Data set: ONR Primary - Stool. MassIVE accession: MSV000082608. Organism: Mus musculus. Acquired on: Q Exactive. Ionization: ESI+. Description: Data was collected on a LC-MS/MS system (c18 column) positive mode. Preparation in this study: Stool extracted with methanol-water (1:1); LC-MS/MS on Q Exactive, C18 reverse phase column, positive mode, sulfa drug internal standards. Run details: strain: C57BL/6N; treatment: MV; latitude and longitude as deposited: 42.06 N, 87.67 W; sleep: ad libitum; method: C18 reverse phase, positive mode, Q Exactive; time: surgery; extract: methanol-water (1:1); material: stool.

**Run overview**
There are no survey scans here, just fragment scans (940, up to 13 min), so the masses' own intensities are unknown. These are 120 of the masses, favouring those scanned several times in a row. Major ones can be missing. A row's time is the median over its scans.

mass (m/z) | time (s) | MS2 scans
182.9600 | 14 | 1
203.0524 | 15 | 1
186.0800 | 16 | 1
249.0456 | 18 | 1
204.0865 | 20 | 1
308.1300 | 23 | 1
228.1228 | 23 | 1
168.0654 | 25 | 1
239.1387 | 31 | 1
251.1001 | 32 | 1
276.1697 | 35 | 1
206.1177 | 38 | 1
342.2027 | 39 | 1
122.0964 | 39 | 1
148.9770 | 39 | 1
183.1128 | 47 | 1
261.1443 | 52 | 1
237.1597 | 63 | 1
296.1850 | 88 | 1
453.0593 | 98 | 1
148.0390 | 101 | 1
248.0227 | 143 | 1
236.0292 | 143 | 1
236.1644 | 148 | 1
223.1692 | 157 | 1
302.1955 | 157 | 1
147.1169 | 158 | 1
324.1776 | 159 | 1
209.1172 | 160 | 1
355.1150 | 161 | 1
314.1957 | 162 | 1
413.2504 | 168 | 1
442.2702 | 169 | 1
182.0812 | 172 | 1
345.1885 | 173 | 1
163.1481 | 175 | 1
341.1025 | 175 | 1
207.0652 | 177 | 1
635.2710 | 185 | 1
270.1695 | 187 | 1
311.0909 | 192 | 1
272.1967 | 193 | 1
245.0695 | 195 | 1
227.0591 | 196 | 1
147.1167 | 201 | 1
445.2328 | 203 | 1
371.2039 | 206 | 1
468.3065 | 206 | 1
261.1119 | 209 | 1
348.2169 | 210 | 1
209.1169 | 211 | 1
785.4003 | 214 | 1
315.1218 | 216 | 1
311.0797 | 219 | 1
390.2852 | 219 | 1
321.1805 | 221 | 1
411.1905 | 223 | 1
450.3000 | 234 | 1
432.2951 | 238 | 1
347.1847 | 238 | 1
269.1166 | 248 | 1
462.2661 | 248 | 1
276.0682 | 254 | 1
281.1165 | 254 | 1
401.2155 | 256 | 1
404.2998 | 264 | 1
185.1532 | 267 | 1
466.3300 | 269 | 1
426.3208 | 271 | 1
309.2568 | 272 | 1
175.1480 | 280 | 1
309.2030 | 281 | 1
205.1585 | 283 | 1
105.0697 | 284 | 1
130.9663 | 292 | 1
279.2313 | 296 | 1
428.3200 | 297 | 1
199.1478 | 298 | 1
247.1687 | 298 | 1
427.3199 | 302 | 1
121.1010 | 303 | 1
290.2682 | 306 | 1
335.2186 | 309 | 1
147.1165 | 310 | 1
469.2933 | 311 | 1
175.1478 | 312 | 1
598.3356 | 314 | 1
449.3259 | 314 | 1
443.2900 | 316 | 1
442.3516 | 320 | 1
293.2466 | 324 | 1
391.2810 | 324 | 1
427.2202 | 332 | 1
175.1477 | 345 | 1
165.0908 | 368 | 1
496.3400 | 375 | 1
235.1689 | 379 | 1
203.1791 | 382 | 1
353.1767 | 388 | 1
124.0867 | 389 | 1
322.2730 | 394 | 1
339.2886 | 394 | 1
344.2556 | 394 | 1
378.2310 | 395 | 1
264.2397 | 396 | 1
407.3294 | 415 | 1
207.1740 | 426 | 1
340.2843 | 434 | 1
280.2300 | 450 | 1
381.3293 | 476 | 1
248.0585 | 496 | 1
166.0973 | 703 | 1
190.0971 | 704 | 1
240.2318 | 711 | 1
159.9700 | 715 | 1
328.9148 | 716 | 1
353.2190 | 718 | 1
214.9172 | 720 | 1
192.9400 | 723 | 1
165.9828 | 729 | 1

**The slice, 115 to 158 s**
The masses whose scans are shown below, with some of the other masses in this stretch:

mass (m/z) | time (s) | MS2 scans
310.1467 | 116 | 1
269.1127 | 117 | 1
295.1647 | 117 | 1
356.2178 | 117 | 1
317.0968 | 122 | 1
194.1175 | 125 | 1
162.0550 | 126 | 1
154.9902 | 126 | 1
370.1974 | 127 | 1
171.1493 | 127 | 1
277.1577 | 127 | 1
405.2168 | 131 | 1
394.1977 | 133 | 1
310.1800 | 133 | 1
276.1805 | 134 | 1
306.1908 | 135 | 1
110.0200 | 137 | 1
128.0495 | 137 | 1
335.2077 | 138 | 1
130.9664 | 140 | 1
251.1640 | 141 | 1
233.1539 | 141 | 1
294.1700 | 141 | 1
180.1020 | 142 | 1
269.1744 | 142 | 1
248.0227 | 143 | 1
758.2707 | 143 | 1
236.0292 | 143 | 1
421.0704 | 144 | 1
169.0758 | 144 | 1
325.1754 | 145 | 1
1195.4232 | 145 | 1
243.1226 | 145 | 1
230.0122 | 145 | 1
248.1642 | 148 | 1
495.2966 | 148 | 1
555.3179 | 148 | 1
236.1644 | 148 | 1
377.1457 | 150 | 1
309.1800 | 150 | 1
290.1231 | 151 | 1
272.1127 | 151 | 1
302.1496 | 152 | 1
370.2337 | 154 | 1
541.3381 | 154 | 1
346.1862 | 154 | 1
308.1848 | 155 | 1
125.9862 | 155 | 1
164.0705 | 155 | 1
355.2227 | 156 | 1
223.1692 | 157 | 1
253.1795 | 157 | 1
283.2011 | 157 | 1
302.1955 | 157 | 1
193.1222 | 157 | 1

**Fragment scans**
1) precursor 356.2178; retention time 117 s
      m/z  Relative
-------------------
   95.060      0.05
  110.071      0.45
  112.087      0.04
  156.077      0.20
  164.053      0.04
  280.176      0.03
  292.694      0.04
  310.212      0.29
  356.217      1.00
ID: Tentative composition C17H30N3O5+. This scan alone may not settle the call.
Annotated peaks:
  95.060 C5H7N2+
  110.071 C5H8N3+
  112.087 C5H10N3+
  156.077 C6H10N3O2+
  310.212 C16H28N3O3+ (loss of CH2O2)
  356.217 C17H30N3O5+ precursor

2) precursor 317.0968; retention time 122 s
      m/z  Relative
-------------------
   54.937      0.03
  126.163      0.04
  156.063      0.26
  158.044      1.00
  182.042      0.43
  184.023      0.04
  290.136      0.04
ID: Ion C11H14N6NaO4+, likely [M+Na]+ of C11H14N6O4; structure open.
Annotated peaks:
  156.063 C5H11NNaO3+
  182.042 C6H9NNaO4+

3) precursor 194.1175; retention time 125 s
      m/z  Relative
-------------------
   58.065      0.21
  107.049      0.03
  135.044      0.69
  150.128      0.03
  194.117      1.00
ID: Ion C11H16NO2+, likely [M]+ of C11H16NO2; structure open.
Ranked candidates for C11H16NO2 [M]+:
  (4-carboxyphenyl)methyl-trimethylazanium, C[N+](C)(C)Cc1ccc(C(=O)O)cc1: 50%
  (3-carboxyphenyl)methyl-trimethylazanium, C[N+](C)(C)Cc1cccc(C(=O)O)c1: 6%
  other: 44%
Annotated peaks:
  58.065 C3H8N+
  107.049 C7H7O+ (loss of C4H9NO)
  135.044 C8H7O2+ (loss of C3H9N)
  150.128 C10H16N+ (loss of CO2)
  194.117 C11H16NO2+ precursor

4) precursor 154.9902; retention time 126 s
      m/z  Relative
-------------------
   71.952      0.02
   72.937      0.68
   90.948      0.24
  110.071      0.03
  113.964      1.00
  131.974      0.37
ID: Reads as inorganic or metal-containing ion.

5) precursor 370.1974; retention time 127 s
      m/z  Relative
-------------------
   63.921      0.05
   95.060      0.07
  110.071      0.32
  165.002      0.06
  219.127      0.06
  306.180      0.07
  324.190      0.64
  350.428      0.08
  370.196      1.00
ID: Ion C17H28N3O6+, likely [M+H]+ of C17H27N3O6; structure open.
Ranked candidates for C17H27N3O6 [M+H]+:
  O=C(O)CCCCCCCCC(O)C(=O)NC(Cc1cnc[nH]1)C(=O)O (in silico): 9%
  O=C(O)CCCCCCCC(O)CC(=O)NC(Cc1cnc[nH]1)C(=O)O (in silico): 5%
  other: 86%
Annotated peaks:
  95.060 C5H7N2+
  110.071 C5H8N3+
  306.180 C16H24N3O3+ (loss of CH2O2 + H2O)
  324.190 C16H26N3O4+ (loss of CH2O2)
  370.196 C17H28N3O6+ precursor

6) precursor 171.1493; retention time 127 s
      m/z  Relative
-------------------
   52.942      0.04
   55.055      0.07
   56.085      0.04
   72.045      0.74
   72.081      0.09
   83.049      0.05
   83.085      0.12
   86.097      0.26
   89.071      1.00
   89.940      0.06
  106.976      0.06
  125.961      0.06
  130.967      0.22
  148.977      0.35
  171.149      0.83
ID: [M+H]+ of C9H18N2O; best candidate, uncertain: 3-Cyclohexyl-1,1-dimethylurea, CN(C)C(=O)NC1CCCCC1.
Ranked candidates for C9H18N2O [M+H]+:
  3-Cyclohexyl-1,1-dimethylurea, CN(C)C(=O)NC1CCCCC1: 57%
  other: 43%
Annotated peaks:
  55.055 C4H7+
  72.045 C3H6NO+ (loss of C6H13N)
  72.081 C4H10N+ (loss of C5H9NO)
  83.049 C5H7O+ (loss of C4H12N2)
  83.085 C6H11+ (loss of C3H8N2O)
  86.097 C5H12N+ (loss of C4H7NO)
  89.071 C3H9N2O+ (loss of C6H10)
  171.149 C9H19N2O+ precursor

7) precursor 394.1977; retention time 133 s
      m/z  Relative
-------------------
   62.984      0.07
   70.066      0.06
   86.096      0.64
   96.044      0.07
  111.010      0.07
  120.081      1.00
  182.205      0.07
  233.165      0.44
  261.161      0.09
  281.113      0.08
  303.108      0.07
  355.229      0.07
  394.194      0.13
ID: Tentatively Ile-Phe-Asp, CCC(C)C(N)C(=O)NC(Cc1ccccc1)C(=O)NC(CC(=O)O)C(=O)O or a related isomer (C19H27N3O6, [M+H]+).
Annotated peaks:
  70.066 C4H8N+
  86.096 C5H12N+
  96.044 C5H6NO+
  120.081 C8H10N+
  233.165 C14H21N2O+
  261.161 C15H21N2O2+
  281.113 C13H17N2O5+
  394.194 C19H28N3O6+ precursor

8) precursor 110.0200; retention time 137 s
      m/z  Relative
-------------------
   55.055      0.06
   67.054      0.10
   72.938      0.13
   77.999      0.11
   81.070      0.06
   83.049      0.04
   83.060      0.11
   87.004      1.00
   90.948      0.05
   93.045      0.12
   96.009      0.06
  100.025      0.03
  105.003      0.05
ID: Reads as inorganic or metal-containing ion. This scan alone may not settle the call.

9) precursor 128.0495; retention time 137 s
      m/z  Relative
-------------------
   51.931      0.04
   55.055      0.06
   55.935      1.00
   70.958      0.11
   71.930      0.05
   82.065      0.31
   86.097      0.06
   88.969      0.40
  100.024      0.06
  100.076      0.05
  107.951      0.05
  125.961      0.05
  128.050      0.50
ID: Tentative composition C9H6N+. This ion alone may not settle the call. Much of the strong signal is not assigned to this ion.

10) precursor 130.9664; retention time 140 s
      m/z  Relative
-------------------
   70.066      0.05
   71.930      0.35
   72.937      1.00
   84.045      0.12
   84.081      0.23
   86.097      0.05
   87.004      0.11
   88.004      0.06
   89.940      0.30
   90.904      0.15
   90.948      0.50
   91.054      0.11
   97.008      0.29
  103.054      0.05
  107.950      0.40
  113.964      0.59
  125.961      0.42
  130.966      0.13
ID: Reads as inorganic or metal-containing ion.

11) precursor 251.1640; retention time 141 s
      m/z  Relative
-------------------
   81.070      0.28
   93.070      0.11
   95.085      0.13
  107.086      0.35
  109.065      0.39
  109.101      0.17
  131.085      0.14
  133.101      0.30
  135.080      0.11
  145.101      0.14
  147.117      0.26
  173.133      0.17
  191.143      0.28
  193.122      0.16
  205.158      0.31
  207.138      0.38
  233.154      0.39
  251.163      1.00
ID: Precursor loses H2O to 233.154, CH2O2 to 205.158, C2H4O2 to 191.143. Small ions: 173.133 C13H17+, 147.117 C11H15+, 145.101 C11H13+, 135.080 C9H11O+, 133.101 C10H13+, 131.085 C10H11+, 109.101 C8H13+, 107.086 C8H11+, 95.085 C7H11+, 93.070 C7H9+, 81.070 C6H9+.

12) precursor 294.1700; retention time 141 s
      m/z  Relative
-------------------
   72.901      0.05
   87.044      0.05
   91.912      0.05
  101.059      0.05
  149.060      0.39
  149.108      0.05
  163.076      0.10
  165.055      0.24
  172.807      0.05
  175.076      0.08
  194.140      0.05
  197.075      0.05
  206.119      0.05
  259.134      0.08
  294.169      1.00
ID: Tentative composition C16H24NO4+.
Annotated peaks:
  87.044 C4H7O2+
  101.059 C5H9O2+
  149.060 C9H9O2+
  163.076 C10H11O2+
  165.055 C9H9O3+
  175.076 C11H11O2+
  294.169 C16H24NO4+ precursor

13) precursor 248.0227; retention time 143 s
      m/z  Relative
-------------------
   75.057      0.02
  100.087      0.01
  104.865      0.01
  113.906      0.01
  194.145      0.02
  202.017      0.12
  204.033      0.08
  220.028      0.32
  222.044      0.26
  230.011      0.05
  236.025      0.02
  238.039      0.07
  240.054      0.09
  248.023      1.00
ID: Probably not a sample metabolite as such: calcium adduct ion, CaC10H10NO4+.

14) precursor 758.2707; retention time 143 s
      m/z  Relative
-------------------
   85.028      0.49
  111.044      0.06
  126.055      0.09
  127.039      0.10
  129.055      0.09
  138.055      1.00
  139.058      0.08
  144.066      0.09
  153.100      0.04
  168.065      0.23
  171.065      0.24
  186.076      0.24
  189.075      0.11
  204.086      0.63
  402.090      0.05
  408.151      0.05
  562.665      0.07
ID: Tentatively CC(=O)NC1C(OC2C(CO)OC(O)C(O)C2OC2OC(C)C(O)C(O)C2OC(C)=O)OC(CO)C(O)C1OC1OC(CO)C(OC(C)=O)C(O)C1O or a related isomer (C30H49NO22, [M+H-H2O]+).
Annotated peaks:
  85.028 C4H5O2+
  111.044 C6H7O2+
  126.055 C6H8NO2+
  127.039 C6H7O3+
  129.055 C6H9O3+
  138.055 C7H8NO2+
  144.066 C6H10NO3+
  168.065 C8H10NO3+
  171.065 C8H11O4+
  186.076 C8H12NO4+
  189.075 C8H13O5+
  204.086 C8H14NO5+
  408.151 C16H26NO11+

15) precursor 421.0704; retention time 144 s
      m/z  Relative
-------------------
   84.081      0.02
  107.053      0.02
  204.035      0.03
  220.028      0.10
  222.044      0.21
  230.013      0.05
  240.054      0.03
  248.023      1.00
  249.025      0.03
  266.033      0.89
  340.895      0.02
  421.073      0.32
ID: Ranked ion formulas (unconfirmed): C18H17N2O8S+, score 0.24.

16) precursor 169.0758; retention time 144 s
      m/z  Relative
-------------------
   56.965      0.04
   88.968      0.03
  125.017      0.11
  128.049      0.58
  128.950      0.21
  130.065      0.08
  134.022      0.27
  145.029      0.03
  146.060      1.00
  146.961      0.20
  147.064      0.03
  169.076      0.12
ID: Probably not a sample metabolite as such: calcium adduct ion, CaC5H13N4+.

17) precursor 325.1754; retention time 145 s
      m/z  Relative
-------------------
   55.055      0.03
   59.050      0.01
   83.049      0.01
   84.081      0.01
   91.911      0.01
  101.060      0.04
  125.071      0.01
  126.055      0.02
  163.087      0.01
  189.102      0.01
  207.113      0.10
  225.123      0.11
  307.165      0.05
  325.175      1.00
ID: Ion C16H25N2O5+, likely [M+H]+ of C16H24N2O5; structure open. This scan alone may not settle the call.
Annotated peaks:
  55.055 C4H7+
  59.050 C3H7O+
  83.049 C5H7O+
  84.081 C5H10N+
  101.060 C5H9O2+
  125.071 C6H9N2O+
  126.055 C6H8NO2+
  163.087 C9H11N2O+
  189.102 C11H13N2O+
  207.113 C11H15N2O2+
  225.123 C11H17N2O3+
  307.165 C16H23N2O4+ (loss of H2O)
  325.175 C16H25N2O5+ precursor

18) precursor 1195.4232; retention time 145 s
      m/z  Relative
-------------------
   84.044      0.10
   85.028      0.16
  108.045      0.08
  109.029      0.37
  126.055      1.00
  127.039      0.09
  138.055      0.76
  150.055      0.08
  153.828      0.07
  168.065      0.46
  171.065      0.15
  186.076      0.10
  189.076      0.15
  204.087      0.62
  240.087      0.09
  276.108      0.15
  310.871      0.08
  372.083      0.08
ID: Small ions: 168.065 C8H10NO3+, 109.029 C6H5O2+, 108.045 C6H6NO+, 85.028 C4H5O2+, 84.044 C4H6NO+.

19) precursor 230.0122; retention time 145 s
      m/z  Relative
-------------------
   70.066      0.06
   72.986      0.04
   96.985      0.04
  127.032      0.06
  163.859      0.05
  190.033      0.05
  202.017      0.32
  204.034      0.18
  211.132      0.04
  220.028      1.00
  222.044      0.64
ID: Precursor loses CO to 202.017.

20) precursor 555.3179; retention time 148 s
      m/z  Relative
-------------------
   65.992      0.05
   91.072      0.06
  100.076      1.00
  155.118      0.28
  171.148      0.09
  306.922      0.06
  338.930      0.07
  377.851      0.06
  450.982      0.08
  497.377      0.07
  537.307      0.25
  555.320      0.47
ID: Tentative composition C30H43N4O6+. This scan alone may not settle the call.
Annotated peaks:
  100.076 C5H10NO+
  155.118 C8H15N2O+
  171.148 C9H19N2O+
  537.307 C30H41N4O5+ (loss of H2O)
  555.320 C30H43N4O6+ precursor

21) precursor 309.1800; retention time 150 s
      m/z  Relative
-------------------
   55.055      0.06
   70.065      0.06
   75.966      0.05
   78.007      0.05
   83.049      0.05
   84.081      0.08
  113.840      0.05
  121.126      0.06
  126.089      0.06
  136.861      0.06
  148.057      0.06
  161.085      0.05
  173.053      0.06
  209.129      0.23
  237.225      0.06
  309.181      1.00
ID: Ion C16H25N2O4+, likely [M+H]+ of C16H24N2O4; structure open.
Annotated peaks:
  55.055 C4H7+
  70.065 C4H8N+
  83.049 C5H7O+
  84.081 C5H10N+
  209.129 C11H17N2O2+
  309.181 C16H25N2O4+ precursor

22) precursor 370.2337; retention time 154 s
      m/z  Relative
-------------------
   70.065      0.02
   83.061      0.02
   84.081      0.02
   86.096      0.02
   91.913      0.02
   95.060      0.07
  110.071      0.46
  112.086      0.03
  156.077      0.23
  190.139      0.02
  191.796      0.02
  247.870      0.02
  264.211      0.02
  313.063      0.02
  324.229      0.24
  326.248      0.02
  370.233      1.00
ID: Tentative composition C18H32N3O5+. Likely class: Carboxylic acids and derivatives.
Annotated peaks:
  70.065 C4H8N+
  83.061 C4H7N2+
  84.081 C5H10N+
  86.096 C5H12N+
  95.060 C5H7N2+
  110.071 C5H8N3+
  112.086 C5H10N3+
  156.077 C6H10N3O2+
  324.229 C17H30N3O3+ (loss of CH2O2)
  370.233 C18H32N3O5+ precursor

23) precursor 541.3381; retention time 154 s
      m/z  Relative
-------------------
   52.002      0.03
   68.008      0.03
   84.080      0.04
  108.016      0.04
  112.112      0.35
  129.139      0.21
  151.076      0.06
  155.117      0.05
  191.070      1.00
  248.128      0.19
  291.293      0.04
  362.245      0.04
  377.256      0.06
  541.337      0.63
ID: Ion C30H45N4O5+, likely [M+H]+ of C30H44N4O5; structure open.
Annotated peaks:
  112.112 C7H14N+
  129.139 C7H17N2+
  151.076 C9H11O2+
  155.117 C8H15N2O+
  191.070 C11H11O3+
  248.128 C14H18NO3+
  541.337 C30H45N4O5+ precursor

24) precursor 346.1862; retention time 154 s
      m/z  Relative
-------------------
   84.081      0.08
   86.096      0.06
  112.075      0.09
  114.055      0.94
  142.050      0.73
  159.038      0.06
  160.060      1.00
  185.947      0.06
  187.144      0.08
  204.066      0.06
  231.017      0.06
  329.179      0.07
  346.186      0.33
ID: Small ions: 142.050 C6H8NO3+, 114.055 C5H8NO2+, 86.096 C5H12N+, 84.081 C5H10N+.

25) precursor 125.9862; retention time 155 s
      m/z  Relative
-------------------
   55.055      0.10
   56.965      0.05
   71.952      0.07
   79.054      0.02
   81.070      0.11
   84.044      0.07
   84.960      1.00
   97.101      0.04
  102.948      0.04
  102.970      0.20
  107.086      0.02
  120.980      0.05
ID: Probably not a sample metabolite as such: calcium adduct ion, CaC3H4NO2+.

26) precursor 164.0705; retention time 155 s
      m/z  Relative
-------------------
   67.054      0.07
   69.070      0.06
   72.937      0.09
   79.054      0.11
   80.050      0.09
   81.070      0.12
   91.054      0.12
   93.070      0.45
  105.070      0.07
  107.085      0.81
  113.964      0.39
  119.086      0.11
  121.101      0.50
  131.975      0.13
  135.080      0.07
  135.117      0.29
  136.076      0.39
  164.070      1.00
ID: Composition C9H10NO2+; not identified further.

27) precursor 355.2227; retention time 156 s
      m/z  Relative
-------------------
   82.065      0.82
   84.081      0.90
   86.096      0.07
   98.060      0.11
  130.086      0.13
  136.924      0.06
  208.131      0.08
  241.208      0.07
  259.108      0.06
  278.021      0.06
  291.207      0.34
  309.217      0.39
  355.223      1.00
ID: Tentative composition C18H31N2O5+. This scan alone may not settle the call.
Annotated peaks:
  82.065 C5H8N+
  84.081 C5H10N+
  86.096 C5H12N+
  98.060 C5H8NO+
  130.086 C6H12NO2+
  291.207 C17H27N2O2+ (loss of CH2O2 + H2O)
  309.217 C17H29N2O3+ (loss of CH2O2)
  355.223 C18H31N2O5+ precursor

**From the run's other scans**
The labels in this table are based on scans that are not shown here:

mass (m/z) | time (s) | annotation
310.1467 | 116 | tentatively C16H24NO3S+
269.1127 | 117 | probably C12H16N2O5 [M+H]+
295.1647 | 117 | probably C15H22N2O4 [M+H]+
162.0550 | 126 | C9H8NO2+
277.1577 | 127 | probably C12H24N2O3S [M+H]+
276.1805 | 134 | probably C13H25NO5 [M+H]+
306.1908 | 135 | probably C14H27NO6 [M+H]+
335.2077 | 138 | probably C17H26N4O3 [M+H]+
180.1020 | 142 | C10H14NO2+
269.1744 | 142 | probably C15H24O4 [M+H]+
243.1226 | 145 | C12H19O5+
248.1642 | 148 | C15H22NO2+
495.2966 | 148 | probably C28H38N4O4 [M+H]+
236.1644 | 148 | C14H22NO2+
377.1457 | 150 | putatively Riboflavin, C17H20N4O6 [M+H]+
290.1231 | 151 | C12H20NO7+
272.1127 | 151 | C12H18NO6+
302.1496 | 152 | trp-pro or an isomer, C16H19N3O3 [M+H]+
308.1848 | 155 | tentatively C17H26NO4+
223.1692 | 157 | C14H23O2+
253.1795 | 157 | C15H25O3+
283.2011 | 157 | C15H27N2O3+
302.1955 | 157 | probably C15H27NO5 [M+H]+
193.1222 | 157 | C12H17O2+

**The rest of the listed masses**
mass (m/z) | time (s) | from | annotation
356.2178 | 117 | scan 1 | tentatively C17H30N3O5+
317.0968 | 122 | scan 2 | probably C11H14N6O4 [M+Na]+
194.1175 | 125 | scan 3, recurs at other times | probably C11H16NO2 [M]+ (perhaps background, or a peak's tail)
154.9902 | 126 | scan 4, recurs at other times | probably an inorganic or metal-containing ion (perhaps background, or a peak's tail)
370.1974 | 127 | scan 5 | probably C17H27N3O6 [M+H]+
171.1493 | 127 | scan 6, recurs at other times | tentatively 3-Cyclohexyl-1,1-dimethylurea, C9H18N2O [M+H]+ (perhaps background, or a peak's tail)
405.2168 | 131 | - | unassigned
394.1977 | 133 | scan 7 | tentatively Ile-Phe-Asp or an isomer, C19H27N3O6 [M+H]+
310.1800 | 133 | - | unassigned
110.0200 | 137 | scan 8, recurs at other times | probably an inorganic or metal-containing ion (perhaps background, or a peak's tail)
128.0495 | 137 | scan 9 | tentatively C9H6N+ (the spectrum may be mixed)
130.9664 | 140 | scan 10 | probably an inorganic or metal-containing ion
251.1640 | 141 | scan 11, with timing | probably [M+H-H2O]+ of the molecule that gives 269.1744 (C15H24O4)
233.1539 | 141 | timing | probably [M+H-2H2O]+ of the molecule that gives 269.1744 (C15H24O4)
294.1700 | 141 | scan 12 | tentatively C16H24NO4+
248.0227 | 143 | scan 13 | probably a calcium adduct ion
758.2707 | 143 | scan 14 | tentatively CC(=O)NC1C(OC2C(CO)OC(O)C(O)C2OC2OC(C)C(O)C(O)C2OC(C)=O)OC(CO)C(O)C1OC1OC(CO)C(OC(C)=O)C(O)C1O or an isomer, C30H49NO22 [M+H-H2O]+
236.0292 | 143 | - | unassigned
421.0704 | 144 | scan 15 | unassigned
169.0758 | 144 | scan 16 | probably a calcium adduct ion
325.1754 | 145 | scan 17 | probably C16H24N2O5 [M+H]+
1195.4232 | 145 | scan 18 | unassigned
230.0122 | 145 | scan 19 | unassigned
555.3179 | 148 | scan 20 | tentatively C30H43N4O6+
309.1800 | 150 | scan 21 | probably C16H24N2O4 [M+H]+
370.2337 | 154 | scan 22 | tentatively C18H32N3O5+
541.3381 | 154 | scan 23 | probably C30H44N4O5 [M+H]+
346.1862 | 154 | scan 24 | unassigned
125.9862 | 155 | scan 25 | probably a calcium adduct ion
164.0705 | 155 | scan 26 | probably C9H10NO2+
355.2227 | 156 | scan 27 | tentatively C18H31N2O5+

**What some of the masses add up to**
- At 142 s, 3 masses probably come from one molecule, C15H24O4: 269.1744 [M+H]+, 251.1640 [M+H-H2O]+ and 233.1539 [M+H-2H2O]+.